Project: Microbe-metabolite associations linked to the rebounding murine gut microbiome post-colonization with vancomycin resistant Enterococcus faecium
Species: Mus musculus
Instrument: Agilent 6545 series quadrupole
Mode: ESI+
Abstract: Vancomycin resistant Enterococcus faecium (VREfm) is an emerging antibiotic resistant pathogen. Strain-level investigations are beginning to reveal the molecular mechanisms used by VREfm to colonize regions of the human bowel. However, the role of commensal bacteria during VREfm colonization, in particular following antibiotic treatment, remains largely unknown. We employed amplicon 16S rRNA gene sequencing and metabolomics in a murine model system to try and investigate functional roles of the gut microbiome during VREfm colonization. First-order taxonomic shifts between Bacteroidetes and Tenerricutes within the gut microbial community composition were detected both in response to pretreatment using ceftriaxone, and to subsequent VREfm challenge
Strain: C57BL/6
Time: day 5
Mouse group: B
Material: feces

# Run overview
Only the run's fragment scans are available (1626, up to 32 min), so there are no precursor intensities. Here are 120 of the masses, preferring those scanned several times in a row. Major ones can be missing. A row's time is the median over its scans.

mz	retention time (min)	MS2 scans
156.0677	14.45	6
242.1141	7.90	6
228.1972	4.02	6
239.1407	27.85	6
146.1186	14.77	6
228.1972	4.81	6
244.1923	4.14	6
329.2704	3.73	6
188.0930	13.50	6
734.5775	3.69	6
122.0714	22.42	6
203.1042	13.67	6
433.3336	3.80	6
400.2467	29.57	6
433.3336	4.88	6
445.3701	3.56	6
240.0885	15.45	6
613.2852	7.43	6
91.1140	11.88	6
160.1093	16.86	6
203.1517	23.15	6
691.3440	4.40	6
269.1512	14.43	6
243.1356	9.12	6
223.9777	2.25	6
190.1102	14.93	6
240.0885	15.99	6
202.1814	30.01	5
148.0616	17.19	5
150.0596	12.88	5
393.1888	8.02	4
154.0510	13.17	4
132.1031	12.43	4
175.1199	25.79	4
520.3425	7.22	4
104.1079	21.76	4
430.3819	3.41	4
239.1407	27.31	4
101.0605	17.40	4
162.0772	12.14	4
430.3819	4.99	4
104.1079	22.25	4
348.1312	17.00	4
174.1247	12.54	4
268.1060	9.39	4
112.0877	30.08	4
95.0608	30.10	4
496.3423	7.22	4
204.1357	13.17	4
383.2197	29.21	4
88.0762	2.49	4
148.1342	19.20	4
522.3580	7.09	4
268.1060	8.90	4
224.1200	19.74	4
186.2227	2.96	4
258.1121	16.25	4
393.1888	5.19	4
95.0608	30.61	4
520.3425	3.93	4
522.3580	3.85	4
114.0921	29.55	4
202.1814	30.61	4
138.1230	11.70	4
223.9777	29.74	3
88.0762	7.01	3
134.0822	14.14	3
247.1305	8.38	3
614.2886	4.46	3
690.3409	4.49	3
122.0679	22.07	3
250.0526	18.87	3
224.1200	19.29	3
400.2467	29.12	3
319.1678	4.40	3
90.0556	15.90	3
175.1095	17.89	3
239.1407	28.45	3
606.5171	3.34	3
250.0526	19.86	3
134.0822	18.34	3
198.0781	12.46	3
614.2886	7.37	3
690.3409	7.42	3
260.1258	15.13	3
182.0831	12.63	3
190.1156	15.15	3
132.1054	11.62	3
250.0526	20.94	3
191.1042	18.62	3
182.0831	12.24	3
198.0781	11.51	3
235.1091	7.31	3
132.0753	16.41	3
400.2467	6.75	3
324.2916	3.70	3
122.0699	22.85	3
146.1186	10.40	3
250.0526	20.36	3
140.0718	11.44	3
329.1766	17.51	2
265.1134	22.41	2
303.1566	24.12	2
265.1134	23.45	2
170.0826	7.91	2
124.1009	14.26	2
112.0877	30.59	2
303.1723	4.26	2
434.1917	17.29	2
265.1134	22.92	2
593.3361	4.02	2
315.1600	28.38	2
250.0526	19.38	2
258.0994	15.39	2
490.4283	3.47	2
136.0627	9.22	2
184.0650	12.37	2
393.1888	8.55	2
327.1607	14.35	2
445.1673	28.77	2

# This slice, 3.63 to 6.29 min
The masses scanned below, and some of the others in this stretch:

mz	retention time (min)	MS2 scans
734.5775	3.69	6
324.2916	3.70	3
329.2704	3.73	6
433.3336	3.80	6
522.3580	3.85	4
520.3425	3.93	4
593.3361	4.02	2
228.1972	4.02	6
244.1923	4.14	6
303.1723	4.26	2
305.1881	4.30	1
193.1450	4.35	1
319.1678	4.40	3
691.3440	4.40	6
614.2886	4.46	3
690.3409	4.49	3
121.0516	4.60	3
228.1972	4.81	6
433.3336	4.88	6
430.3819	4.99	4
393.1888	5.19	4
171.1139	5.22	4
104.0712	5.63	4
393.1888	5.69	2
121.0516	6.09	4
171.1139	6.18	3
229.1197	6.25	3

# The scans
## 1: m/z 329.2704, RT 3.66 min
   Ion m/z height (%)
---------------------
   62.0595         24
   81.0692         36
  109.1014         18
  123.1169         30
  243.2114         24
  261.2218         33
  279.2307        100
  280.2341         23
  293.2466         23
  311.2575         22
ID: Composition C19H37O4+; not identified further.
Fragment ions: 81.0692: C6H9+; 109.1014: C8H13+; 123.1169: C9H15+; 261.2218: C18H29O+; 279.2307: C18H31O2+; 293.2466: C19H33O2+; 311.2575: C19H35O3+

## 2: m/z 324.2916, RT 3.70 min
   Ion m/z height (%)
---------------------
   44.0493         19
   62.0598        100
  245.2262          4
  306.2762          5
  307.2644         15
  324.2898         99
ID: Fragments are those of a N-acylethanolamine. Mass fits NAE 18:2, C20H37NO2, as [M+H]+.
Fragment ions: 44.0493: C2H6N+; 62.0598: C2H8NO+; 245.2262: C18H29+; 324.2898: C20H38NO2+ precursor

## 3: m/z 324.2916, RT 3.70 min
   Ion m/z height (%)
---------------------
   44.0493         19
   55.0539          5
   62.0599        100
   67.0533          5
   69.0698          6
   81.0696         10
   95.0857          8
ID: [M+H]+ of NAE 18:2, C20H37NO2.
Fragment ions: 44.0493: C2H6N+; 55.0539: C4H7+; 62.0599: C2H8NO+; 67.0533: C5H7+; 69.0698: C5H9+; 81.0696: C6H9+; 95.0857: C7H11+

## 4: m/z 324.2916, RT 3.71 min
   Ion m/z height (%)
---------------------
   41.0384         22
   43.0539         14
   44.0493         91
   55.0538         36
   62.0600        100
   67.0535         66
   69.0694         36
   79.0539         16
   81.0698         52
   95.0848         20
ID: NAE 18:2, C20H37NO2, [M+H]+; N-acylethanolamine by its class-specific fragments. The chain is known only by its carbons and double bonds.
Fragment ions: 41.0384: C3H5+; 43.0539: C3H7+; 44.0493: C2H6N+; 55.0538: C4H7+; 62.0600: C2H8NO+; 67.0535: C5H7+; 69.0694: C5H9+; 79.0539: C6H7+; 81.0698: C6H9+; 95.0848: C7H11+

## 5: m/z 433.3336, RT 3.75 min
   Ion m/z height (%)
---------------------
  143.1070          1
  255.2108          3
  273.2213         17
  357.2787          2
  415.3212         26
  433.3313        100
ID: Composition C27H45O4+; not identified further.
Fragment ions: 143.1070: C8H15O2+; 255.2108: C19H27+; 273.2213: C19H29O+; 357.2787: C24H37O2+; 415.3212: C27H43O3+; 433.3313: C27H45O4+ precursor

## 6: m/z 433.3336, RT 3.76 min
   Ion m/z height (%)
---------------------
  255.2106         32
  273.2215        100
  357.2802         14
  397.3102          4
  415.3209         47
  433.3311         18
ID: Composition C27H45O4+; not identified further.
Fragment ions: 255.2106: C19H27+; 273.2215: C19H29O+; 397.3102: C27H41O2+; 415.3209: C27H43O3+; 433.3311: C27H45O4+ precursor

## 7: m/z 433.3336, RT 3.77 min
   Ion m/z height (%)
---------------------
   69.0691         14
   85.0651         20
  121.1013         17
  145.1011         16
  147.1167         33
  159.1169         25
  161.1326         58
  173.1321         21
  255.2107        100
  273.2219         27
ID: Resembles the [M+H]+ spectrum of Tigogenin (CC1CCC2(OC1)OC1CC3C4CCC5CC(O)CCC5(C)C4CCC3(C)C1C2C, m/z 417.3363); the precursor differs by +O. That gives C27H44O4 ([M+H]+). Likely change: an extra oxygen (hydroxylated or oxidized form). Treat the relationship as a lead only.
Fragment ions: 69.0691: C5H9+; 85.0651: C5H9O+; 121.1013: C9H13+; 145.1011: C11H13+; 147.1167: C11H15+; 159.1169: C12H15+; 161.1326: C12H17+; 173.1321: C13H17+; 255.2107: C19H27+; 273.2219: C19H29O+

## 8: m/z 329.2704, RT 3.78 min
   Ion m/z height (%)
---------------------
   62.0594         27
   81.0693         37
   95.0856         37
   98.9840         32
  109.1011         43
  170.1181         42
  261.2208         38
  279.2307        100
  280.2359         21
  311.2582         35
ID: Composition C19H37O4+; not identified further. Likely class: Fatty Acyls.
Candidates for C19H36O4 [M+H]+, with the chance of each: CCCCCC1OC1CCC(O)CCCCCCCC(=O)OC 0.10; methyl 8-[5-(1-hydroxyhexyl)oxolan-2-yl]octanoate, CCCCCC(O)C1CCC(CCCCCCCC(=O)OC)O1 0.07; methyl 9-hydroxy-12-oxooctadecanoate, CCCCCCC(=O)CCC(O)CCCCCCCC(=O)OC 0.04; other 0.79
Fragment ions: 81.0693: C6H9+; 95.0856: C7H11+; 109.1011: C8H13+; 261.2208: C18H29O+; 279.2307: C18H31O2+; 311.2582: C19H35O3+

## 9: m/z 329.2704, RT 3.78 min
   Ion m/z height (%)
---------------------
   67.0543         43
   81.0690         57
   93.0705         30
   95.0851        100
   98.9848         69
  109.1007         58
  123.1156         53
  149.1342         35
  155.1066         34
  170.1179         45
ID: Composition C19H37O4+; not identified further.
Fragment ions: 67.0543: C5H7+; 81.0690: C6H9+; 93.0705: C7H9+; 95.0851: C7H11+; 109.1007: C8H13+; 155.1066: C9H15O2+

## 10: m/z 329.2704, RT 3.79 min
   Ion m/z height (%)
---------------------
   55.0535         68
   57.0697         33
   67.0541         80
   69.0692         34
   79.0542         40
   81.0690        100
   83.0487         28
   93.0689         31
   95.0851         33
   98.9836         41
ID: Likely formula C19H36O4 ([M+H]+, ion C19H37O4+). Likely class: Fatty Acyls.
Fragment ions: 55.0535: C4H7+; 57.0697: C4H9+; 67.0541: C5H7+; 69.0692: C5H9+; 79.0542: C6H7+; 81.0690: C6H9+; 83.0487: C5H7O+; 93.0689: C7H9+; 95.0851: C7H11+

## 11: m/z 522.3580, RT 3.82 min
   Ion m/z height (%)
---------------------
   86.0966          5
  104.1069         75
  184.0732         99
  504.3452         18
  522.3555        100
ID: LPC 18:1, C26H52NO7P, [M+H]+; lysophosphatidylcholine by its class-specific fragments.
Fragment ions: 86.0966: C5H12N+; 104.1069: C5H14NO+; 184.0732: C5H15NO4P+; 504.3452: C26H51NO6P+; 522.3555: C26H53NO7P+ precursor

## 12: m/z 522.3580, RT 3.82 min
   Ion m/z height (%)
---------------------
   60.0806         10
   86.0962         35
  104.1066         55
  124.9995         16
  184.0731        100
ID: LPC 18:1, C26H52NO7P, [M+H]+; lysophosphatidylcholine by its class-specific fragments. Double-bond position and branching are not determined.
Fragment ions: 60.0806: C3H10N+; 86.0962: C5H12N+; 104.1066: C5H14NO+; 124.9995: C2H6O4P+; 184.0731: C5H15NO4P+

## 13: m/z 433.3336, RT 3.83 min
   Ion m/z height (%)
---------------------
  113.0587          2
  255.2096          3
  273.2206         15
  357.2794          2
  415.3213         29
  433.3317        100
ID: Composition C27H45O4+; not identified further.
Fragment ions: 113.0587: C6H9O2+; 255.2096: C19H27+; 273.2206: C19H29O+; 357.2794: C24H37O2+; 415.3213: C27H43O3+; 433.3317: C27H45O4+ precursor

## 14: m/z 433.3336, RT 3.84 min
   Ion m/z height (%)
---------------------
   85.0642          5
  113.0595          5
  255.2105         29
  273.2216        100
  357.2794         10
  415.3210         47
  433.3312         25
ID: Composition C27H45O4+; not identified further.
Fragment ions: 85.0642: C5H9O+; 113.0595: C6H9O2+; 255.2105: C19H27+; 273.2216: C19H29O+; 357.2794: C24H37O2+; 415.3210: C27H43O3+; 433.3312: C27H45O4+ precursor

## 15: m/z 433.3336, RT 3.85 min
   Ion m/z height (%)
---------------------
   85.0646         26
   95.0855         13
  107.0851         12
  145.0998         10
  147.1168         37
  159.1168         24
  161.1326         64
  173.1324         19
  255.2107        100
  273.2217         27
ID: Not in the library, but it fragments like Tigogenin (CC1CCC2(OC1)OC1CC3C4CCC5CC(O)CCC5(C)C4CCC3(C)C1C2C) offset by +15.9949 = +O. That gives C27H44O4 ([M+H]+). Reads as an extra oxygen (hydroxylated or oxidized form). Treat the relationship as a lead only.
Fragment ions: 85.0646: C5H9O+; 95.0855: C7H11+; 107.0851: C8H11+; 147.1168: C11H15+; 159.1168: C12H15+; 161.1326: C12H17+; 173.1324: C13H17+; 255.2107: C19H27+; 273.2217: C19H29O+

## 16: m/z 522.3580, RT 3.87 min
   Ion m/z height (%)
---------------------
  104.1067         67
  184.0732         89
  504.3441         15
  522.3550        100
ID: lysophosphatidylcholine; LPC 18:1; C26H52NO7P; [M+H]+. Double-bond position and branching are not determined.
Fragment ions: 104.1067: C5H14NO+; 184.0732: C5H15NO4P+; 504.3441: C26H51NO6P+; 522.3550: C26H53NO7P+ precursor

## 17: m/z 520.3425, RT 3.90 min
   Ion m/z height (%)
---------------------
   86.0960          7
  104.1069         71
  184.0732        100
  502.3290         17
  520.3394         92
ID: [M+H]+ of LPC 18:2, C26H50NO7P (rule-based lipid annotation). Double-bond position and branching are not determined.
Fragment ions: 86.0960: C5H12N+; 104.1069: C5H14NO+; 184.0732: C5H15NO4P+; 502.3290: C26H49NO6P+; 520.3394: C26H51NO7P+ precursor

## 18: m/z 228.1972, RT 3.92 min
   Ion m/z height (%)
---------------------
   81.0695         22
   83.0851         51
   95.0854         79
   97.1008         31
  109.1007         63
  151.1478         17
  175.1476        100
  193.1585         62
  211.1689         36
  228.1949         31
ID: Composition C13H26NO2+; not identified further. Likely class: Fatty Acyls.
Fragment ions: 81.0695: C6H9+; 83.0851: C6H11+; 95.0854: C7H11+; 97.1008: C7H13+; 109.1007: C8H13+; 151.1478: C11H19+; 175.1476: C13H19+; 193.1585: C13H21O+; 211.1689: C13H23O2+; 228.1949: C13H26NO2+ precursor

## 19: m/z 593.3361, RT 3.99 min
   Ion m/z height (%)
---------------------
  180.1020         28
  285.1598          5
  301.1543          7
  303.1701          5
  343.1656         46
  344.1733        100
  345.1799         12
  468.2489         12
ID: Likely formula C33H44N4O6 ([M+H]+, ion C33H45N4O6+). Likely class: Tetrapyrroles and derivatives.
Candidates for C33H44N4O6 [M+H]+, with the chance of each: Urobilinogen, CCC1=C(C)C(Cc2[nH]c(Cc3[nH]c(CC4NC(=O)C(C)=C4CC)c(C)c3CCC(=O)O)c(CCC(=O)O)c2C)NC1=O 0.56; CCC=C(C)C(Cc1[nH]c(C=C2N=C(CC3NC(=O)C(C)=C3CC)C(C)=C2CCC(=O)O)c(CCC(=O)O)c1C)NC=O 0.05; other 0.39
Fragment ions: 180.1020: C10H14NO2+; 285.1598: C17H21N2O2+; 301.1543: C17H21N2O3+; 303.1701: C17H23N2O3+; 343.1656: C19H23N2O4+; 344.1733: C19H24N2O4+•; 345.1799: C19H25N2O4+; 468.2489: C26H34N3O5+

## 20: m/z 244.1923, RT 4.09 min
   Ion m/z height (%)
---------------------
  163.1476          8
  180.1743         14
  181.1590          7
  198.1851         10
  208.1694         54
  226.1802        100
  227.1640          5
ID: Likely formula C13H25NO3 ([M+H]+, ion C13H26NO3+). Likely class: Fatty Acyls.
Candidates for C13H25NO3 [M+H]+, with the chance of each: 13-amino-13-oxotridecanoic acid, NC(=O)CCCCCCCCCCCC(=O)O (in silico) 0.21; other 0.79
Fragment ions: 163.1476: C12H19+; 180.1743: C12H22N+; 181.1590: C12H21O+; 198.1851: C12H24NO+; 208.1694: C13H22NO+; 226.1802: C13H24NO2+; 227.1640: C13H23O3+

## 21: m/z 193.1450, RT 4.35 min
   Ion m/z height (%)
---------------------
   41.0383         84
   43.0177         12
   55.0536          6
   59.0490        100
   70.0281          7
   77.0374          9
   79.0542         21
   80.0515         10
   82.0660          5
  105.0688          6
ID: Likely formula C9H20O4 ([M+H]+, ion C9H21O4+). Likely class: Organooxygen compounds.
Fragment ions: 41.0383: C3H5+; 43.0177: C2H3O+; 55.0536: C4H7+; 59.0490: C3H7O+; 79.0542: C6H7+; 105.0688: C8H9+

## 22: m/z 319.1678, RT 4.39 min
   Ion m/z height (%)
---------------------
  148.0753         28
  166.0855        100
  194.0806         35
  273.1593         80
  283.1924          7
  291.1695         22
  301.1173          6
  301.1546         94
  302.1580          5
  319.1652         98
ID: Likely formula C17H22N2O4 ([M+H]+, ion C17H23N2O4+).
Fragment ions: 148.0753: C9H10NO+; 166.0855: C9H12NO2+; 194.0806: C10H12NO3+; 273.1593: C16H21N2O2+; 291.1695: C16H23N2O3+; 301.1546: C17H21N2O3+; 319.1652: C17H23N2O4+ precursor

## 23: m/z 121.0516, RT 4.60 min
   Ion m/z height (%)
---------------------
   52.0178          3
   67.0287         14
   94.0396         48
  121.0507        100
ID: [M+H]+ of C5H4N4, probably Purine, c1ncc2nc[nH]c2n1.
Candidates for C5H4N4 [M+H]+, with the chance of each: Purine, c1ncc2nc[nH]c2n1 0.86; other 0.14
Fragment ions: 52.0178: C3H2N+; 67.0287: C3H3N2+; 94.0396: C4H4N3+; 121.0507: C5H5N4+ precursor

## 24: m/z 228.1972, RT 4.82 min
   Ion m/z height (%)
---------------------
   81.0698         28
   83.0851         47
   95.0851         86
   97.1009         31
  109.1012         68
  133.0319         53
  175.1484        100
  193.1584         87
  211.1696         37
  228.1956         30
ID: Composition C13H26NO2+; not identified further.
Fragment ions: 81.0698: C6H9+; 83.0851: C6H11+; 95.0851: C7H11+; 97.1009: C7H13+; 109.1012: C8H13+; 175.1484: C13H19+; 193.1584: C13H21O+; 211.1696: C13H23O2+; 228.1956: C13H26NO2+ precursor

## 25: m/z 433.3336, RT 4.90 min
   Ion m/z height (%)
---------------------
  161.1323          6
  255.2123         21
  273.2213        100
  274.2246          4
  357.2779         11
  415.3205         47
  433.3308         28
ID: Composition C27H45O4+; not identified further.
Fragment ions: 161.1323: C12H17+; 273.2213: C19H29O+; 357.2779: C24H37O2+; 415.3205: C27H43O3+; 433.3308: C27H45O4+ precursor

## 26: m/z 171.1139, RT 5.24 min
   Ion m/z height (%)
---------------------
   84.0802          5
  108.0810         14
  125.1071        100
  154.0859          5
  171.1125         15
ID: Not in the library, but it fragments like Levetiracetam acid (CCC(C(=O)O)N1CCCC1=O) offset by -0.9840 = +HN -O. Likely C8H14N2O2, observed as [M+H]+. The formula is firmer than the structure.
Fragment ions: 125.1071: C7H13N2+; 154.0859: C8H12NO2+; 171.1125: C8H15N2O2+ precursor

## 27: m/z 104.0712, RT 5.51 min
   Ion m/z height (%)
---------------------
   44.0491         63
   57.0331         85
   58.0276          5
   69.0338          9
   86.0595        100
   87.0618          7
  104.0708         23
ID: Level 3: C4H9NO2 | [M+H]+ | 3-aminoisobutanoic acid or isomer | CC(CN)C(=O)O. Belongs to Organic acids and derivatives > Carboxylic acids and derivatives.
Fragment ions: 57.0331: C3H5O+; 86.0595: C4H8NO+; 104.0708: C4H10NO2+ precursor

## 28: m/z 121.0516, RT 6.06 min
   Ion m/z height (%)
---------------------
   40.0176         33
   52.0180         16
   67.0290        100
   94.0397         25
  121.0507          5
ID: Neutral formula C5H4N4 ([M+H]+); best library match Purine, SMILES c1ncc2nc[nH]c2n1. Stereochemistry is not determined.
Fragment ions: 40.0176: C2H2N+; 52.0180: C3H2N+; 67.0290: C3H3N2+; 94.0397: C4H4N3+; 121.0507: C5H5N4+ precursor

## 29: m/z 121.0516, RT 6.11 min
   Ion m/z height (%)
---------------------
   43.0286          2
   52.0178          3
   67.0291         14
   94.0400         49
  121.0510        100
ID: Neutral formula C5H4N4 ([M+H]+); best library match Purine, SMILES c1ncc2nc[nH]c2n1. Compound class: Organoheterocyclic compounds / Imidazopyrimidines.
Fragment ions: 52.0178: C3H2N+; 67.0291: C3H3N2+; 94.0400: C4H4N3+; 121.0510: C5H5N4+ precursor

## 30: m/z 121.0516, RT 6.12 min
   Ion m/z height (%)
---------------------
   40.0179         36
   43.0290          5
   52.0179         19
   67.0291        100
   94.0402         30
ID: Purine, C5H4N4, [M+H]+, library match (level 2). SMILES c1ncc2nc[nH]c2n1.
Fragment ions: 40.0179: C2H2N+; 52.0179: C3H2N+; 67.0291: C3H3N2+; 94.0402: C4H4N3+

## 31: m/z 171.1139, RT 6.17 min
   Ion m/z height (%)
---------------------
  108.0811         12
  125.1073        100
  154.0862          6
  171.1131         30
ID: Likely formula C8H14N2O2 ([M+H]+, ion C8H15N2O2+). Likely class: Carboxylic acids and derivatives.
Fragment ions: 108.0811: C7H10N+; 125.1073: C7H13N2+; 154.0862: C8H12NO2+; 171.1131: C8H15N2O2+ precursor

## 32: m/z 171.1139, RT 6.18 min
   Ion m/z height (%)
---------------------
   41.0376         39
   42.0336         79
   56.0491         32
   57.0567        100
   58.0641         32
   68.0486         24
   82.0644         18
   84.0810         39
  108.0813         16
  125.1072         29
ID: Likely formula C8H14N2O2 ([M+H]+, ion C8H15N2O2+).
Fragment ions: 41.0376: C3H5+; 42.0336: C2H4N+; 56.0491: C3H6N+; 58.0641: C3H8N+; 68.0486: C4H6N+; 82.0644: C5H8N+; 84.0810: C5H10N+; 108.0813: C7H10N+; 125.1072: C7H13N2+

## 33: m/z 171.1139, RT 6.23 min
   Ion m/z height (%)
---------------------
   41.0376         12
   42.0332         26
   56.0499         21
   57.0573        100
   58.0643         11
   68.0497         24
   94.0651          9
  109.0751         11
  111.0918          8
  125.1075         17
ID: Likely formula C8H14N2O2 ([M+H]+, ion C8H15N2O2+).
Fragment ions: 41.0376: C3H5+; 42.0332: C2H4N+; 56.0499: C3H6N+; 58.0643: C3H8N+; 68.0497: C4H6N+; 94.0651: C6H8N+; 109.0751: C6H9N2+; 111.0918: C6H11N2+; 125.1075: C7H13N2+

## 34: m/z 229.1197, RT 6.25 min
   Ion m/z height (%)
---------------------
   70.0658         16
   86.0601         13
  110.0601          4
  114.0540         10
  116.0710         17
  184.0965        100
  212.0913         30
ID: Likely formula C10H16N2O4 ([M+H]+, ion C10H17N2O4+). Likely class: Carboxylic acids and derivatives.
Candidates for C10H16N2O4 [M+H]+, with the chance of each: NC(=O)CCCC(=O)N1CCCC1C(=O)O (in silico) 0.21; other 0.79
Fragment ions: 70.0658: C4H8N+; 86.0601: C4H8NO+; 110.0601: C6H8NO+; 114.0540: C5H8NO2+; 116.0710: C5H10NO2+; 184.0965: C9H14NO3+; 212.0913: C10H14NO4+

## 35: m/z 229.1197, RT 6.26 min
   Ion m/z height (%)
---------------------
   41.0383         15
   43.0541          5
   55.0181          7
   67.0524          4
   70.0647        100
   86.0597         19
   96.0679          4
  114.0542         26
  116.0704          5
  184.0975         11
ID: Likely formula C10H16N2O4 ([M+H]+, ion C10H17N2O4+).
Candidates for C10H16N2O4 [M+H]+, with the chance of each: NC(=O)CCCC(=O)N1CCCC1C(=O)O (in silico) 0.13; CC(CC(N)=O)C(=O)N1CCCC1C(=O)O 0.04; other 0.83
Fragment ions: 41.0383: C3H5+; 43.0541: C3H7+; 55.0181: C3H3O+; 70.0647: C4H8N+; 86.0597: C4H8NO+; 114.0542: C5H8NO2+; 116.0704: C5H10NO2+; 184.0975: C9H14NO3+

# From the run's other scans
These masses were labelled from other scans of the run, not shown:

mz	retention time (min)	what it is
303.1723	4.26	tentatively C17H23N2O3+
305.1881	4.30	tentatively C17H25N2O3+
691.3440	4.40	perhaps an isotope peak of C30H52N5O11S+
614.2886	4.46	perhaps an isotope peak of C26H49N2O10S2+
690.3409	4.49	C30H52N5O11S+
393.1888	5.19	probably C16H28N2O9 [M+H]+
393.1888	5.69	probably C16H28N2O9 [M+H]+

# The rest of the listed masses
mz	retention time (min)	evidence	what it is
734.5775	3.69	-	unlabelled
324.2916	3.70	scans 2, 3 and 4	NAE 18:2, C20H37NO2 [M+H]+
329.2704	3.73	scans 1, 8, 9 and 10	probably C19H36O4 [M+H]+
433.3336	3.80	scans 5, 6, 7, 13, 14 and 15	probably C27H44O4 [M+H]+
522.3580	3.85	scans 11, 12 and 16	LPC 18:1, C26H52NO7P [M+H]+
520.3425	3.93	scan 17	LPC 18:2, C26H50NO7P [M+H]+
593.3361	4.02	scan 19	probably C33H44N4O6 [M+H]+
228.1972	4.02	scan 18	C13H26NO2+
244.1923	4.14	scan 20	probably C13H25NO3 [M+H]+
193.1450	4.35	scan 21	probably C9H20O4 [M+H]+
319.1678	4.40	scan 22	probably C17H22N2O4 [M+H]+
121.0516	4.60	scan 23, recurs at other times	likely Purine, C5H4N4 [M+H]+ (perhaps background, or a peak's tail)
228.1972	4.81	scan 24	C13H26NO2+
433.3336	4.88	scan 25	C27H45O4+
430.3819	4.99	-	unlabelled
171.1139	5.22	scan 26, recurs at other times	probably C8H14N2O2 [M+H]+ (perhaps background, or a peak's tail)
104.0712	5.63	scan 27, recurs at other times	tentatively 3-aminoisobutanoic acid or an isomer, C4H9NO2 [M+H]+ (perhaps background, or a peak's tail)
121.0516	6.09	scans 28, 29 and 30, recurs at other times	putatively Purine, C5H4N4 [M+H]+ (perhaps background, or a peak's tail)
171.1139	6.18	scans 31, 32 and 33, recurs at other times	probably C8H14N2O2 [M+H]+ (perhaps background, or a peak's tail)
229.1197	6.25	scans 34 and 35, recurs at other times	probably C10H16N2O4 [M+H]+ (perhaps background, or a peak's tail)